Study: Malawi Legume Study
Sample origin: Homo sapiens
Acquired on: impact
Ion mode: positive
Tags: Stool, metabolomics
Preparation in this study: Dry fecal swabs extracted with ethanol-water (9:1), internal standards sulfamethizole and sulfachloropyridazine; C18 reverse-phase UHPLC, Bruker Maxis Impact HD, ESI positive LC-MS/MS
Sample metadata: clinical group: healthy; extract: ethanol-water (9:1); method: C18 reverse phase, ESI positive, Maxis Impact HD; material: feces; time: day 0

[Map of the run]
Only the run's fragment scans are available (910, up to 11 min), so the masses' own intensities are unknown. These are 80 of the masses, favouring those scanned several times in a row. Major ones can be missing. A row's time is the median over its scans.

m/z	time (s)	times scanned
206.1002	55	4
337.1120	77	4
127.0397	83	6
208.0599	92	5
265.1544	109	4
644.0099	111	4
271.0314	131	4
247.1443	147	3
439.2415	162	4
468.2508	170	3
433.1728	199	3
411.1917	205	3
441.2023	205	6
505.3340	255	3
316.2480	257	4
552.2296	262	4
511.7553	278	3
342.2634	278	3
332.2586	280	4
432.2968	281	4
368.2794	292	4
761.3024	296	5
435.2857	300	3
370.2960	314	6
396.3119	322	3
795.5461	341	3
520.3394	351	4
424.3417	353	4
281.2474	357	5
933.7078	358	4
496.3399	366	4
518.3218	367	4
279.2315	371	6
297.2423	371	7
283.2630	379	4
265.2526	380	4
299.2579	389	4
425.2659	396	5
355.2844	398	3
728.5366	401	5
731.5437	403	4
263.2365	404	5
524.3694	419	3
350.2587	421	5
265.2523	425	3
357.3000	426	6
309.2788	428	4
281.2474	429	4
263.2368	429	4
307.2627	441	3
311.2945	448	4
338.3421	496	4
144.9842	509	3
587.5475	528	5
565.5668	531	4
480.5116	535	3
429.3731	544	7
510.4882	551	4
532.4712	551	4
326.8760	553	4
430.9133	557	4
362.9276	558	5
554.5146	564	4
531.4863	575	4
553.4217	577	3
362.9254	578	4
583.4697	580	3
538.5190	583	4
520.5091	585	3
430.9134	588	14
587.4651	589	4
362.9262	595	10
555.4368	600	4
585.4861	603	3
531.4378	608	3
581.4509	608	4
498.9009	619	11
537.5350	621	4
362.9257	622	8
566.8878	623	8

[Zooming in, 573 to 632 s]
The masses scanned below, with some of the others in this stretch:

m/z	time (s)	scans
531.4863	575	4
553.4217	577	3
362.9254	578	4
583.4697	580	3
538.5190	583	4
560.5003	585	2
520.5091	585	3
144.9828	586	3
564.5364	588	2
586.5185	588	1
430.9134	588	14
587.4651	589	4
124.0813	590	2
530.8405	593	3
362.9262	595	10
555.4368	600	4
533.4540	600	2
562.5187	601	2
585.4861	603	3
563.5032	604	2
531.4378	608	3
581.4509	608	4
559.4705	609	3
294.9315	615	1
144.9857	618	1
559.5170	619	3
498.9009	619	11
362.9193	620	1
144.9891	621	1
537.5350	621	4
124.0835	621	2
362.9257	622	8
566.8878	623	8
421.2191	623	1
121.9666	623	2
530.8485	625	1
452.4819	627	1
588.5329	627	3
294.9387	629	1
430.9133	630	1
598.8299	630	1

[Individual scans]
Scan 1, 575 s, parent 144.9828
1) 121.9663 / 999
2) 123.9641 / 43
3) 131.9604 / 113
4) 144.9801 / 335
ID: Likely inorganic or metal-containing ion. Estimated probability 0.80.

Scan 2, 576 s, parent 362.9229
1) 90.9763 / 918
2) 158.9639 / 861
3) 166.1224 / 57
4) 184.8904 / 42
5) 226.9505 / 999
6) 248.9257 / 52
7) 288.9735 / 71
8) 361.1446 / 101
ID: Likely salt cluster ion. Estimated probability 0.80.

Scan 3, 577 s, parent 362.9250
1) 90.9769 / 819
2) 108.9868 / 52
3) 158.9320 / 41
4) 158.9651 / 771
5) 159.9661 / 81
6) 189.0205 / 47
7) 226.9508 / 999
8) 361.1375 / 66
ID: Likely salt cluster ion. Estimated probability 0.80.

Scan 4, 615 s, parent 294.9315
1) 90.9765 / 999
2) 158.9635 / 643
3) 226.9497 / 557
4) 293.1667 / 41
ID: Likely inorganic or metal-containing ion. Estimated probability 0.80.

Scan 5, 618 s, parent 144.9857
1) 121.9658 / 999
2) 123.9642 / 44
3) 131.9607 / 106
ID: Best ion formula, uncertain: C5H2N2NaS+. Much of the strong signal is not assigned to this ion.

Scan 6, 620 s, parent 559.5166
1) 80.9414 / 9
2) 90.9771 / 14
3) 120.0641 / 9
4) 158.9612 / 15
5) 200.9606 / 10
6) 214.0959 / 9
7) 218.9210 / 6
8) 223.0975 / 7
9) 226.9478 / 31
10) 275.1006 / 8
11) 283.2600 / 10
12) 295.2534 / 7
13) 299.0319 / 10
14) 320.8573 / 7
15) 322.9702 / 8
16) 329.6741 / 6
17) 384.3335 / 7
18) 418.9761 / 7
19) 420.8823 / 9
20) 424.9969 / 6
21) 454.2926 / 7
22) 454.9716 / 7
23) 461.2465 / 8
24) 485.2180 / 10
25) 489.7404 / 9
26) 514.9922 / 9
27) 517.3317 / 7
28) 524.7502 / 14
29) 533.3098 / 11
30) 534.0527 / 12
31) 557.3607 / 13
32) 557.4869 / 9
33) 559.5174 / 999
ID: Best ion formula, uncertain: C34H68N2NaO2+. Another ion of the same compound would help confirm this.

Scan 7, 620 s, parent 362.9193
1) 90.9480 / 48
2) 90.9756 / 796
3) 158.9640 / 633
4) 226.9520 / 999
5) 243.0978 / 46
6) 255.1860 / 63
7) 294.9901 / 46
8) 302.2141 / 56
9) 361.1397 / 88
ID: Likely inorganic or metal-containing ion. Estimated probability 0.80.

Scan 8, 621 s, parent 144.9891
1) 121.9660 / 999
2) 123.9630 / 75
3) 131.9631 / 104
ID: Likely inorganic or metal-containing ion. Estimated probability 0.80.

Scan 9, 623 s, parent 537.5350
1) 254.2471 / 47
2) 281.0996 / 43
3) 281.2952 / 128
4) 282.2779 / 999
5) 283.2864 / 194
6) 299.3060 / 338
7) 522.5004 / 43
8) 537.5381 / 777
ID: Tentative formulas, best first: C34H69N2O2+ 0.60. If right, neutral C34H68N2O2, [M+H]+. Under C34H69N2O2+: fragments: 299.3060 C18H39N2O+, 282.2779 C18H36NO+, 281.2952 C18H37N2+, 254.2471 C16H32NO+. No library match.

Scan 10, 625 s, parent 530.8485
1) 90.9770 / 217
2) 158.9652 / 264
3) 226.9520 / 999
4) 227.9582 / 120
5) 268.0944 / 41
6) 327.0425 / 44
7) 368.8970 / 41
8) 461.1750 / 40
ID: Likely inorganic or metal-containing ion. Estimated probability 0.80.

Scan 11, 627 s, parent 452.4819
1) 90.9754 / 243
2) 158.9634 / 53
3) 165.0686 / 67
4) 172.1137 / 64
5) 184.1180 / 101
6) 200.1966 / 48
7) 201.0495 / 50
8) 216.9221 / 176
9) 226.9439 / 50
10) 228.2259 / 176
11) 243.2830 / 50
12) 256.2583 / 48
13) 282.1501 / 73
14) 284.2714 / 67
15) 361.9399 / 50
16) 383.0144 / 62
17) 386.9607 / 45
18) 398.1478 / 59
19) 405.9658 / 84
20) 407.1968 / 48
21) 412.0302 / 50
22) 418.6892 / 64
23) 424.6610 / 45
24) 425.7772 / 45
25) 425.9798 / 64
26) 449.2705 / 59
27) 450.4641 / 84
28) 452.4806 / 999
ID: Best ion formula, uncertain: C30H62NO+. A better scan would help confirm this.

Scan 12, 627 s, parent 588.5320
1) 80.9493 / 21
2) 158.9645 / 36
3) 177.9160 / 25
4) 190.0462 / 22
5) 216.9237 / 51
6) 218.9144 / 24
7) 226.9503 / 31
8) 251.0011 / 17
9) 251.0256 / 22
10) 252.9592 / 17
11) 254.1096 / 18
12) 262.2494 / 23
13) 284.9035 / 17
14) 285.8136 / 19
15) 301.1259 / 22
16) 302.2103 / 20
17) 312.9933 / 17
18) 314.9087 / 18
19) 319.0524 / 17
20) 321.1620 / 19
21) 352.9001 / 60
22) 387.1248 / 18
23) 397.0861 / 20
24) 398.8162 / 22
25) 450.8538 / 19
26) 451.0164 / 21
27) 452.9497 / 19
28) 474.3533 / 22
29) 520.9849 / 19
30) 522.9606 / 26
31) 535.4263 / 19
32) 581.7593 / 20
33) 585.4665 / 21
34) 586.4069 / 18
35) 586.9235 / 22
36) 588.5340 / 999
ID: Best ion formula, uncertain: C38H70NO3+. A better scan would help confirm this.

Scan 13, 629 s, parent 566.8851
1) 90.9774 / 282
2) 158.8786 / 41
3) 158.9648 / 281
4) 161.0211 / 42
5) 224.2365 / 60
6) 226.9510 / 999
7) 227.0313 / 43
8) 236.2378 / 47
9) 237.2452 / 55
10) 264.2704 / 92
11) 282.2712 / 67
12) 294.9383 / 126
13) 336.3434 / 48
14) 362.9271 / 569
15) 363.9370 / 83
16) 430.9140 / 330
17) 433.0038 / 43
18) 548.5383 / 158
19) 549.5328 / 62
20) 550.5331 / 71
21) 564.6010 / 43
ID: Likely salt cluster ion. Estimated probability 0.80.

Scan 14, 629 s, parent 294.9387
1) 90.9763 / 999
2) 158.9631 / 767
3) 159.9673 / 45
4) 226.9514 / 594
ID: Likely salt cluster ion. Estimated probability 0.97.

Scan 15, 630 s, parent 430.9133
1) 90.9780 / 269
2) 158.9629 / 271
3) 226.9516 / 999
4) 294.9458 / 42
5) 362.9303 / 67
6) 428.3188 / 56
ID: Likely salt cluster ion. Estimated probability 0.80.

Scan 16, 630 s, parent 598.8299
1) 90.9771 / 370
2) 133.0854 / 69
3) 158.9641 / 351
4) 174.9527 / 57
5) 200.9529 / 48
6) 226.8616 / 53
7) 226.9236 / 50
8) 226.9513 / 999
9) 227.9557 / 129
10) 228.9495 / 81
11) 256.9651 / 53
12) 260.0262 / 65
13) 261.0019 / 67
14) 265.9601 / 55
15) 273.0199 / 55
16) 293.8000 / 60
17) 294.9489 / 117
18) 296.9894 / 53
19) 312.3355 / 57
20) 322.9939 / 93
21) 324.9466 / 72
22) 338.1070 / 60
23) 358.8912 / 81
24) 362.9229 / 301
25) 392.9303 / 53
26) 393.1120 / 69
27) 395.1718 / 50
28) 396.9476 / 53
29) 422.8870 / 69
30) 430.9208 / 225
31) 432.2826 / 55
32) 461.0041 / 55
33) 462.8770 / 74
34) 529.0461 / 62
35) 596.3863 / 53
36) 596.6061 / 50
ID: Likely inorganic or metal-containing ion. Estimated probability 0.65.

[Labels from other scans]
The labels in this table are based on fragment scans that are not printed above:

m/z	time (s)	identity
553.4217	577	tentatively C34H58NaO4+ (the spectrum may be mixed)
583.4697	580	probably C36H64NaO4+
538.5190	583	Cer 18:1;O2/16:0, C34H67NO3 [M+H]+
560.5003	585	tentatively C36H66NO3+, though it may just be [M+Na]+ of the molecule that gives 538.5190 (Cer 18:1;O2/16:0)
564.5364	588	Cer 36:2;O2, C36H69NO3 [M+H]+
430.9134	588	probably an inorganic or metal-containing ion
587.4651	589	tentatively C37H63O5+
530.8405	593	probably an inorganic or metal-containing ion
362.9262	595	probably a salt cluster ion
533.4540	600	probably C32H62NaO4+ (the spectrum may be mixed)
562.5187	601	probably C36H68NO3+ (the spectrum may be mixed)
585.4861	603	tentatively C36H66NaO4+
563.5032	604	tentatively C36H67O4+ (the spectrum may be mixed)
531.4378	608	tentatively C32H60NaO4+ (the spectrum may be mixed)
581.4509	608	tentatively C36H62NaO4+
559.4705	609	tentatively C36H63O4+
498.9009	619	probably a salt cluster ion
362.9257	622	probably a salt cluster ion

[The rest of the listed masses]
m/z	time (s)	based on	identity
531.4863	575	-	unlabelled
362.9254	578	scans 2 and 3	probably a salt cluster ion
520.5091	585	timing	probably [M+H-H2O]+ of the molecule that gives 538.5190 (Cer 18:1;O2/16:0)
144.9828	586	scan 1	probably an inorganic or metal-containing ion
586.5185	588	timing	probably [M+Na]+ of the molecule that gives 564.5364 (Cer 36:2;O2)
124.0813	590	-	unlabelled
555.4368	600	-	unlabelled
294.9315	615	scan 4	probably an inorganic or metal-containing ion
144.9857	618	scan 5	tentatively C5H2N2NaS+ (the spectrum may be mixed)
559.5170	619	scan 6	tentatively C34H68N2NaO2+
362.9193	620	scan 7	probably an inorganic or metal-containing ion
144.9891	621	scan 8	probably an inorganic or metal-containing ion
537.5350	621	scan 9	unlabelled
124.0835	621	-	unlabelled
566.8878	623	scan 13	probably a salt cluster ion
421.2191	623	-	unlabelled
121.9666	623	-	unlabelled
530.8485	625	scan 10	probably an inorganic or metal-containing ion
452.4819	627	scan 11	tentatively C30H62NO+
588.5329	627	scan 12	tentatively C38H70NO3+
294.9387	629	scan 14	probably a salt cluster ion
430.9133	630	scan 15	probably a salt cluster ion
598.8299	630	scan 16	probably an inorganic or metal-containing ion

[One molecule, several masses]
- At 583 s, 2 masses probably come from one molecule, Cer 18:1;O2/16:0 (C34H67NO3): 538.5190 [M+H]+ and 520.5091 [M+H-H2O]+.
- At 588 s, 2 masses probably come from one molecule, Cer 36:2;O2 (C36H69NO3): 564.5364 [M+H]+ and 586.5185 [M+Na]+.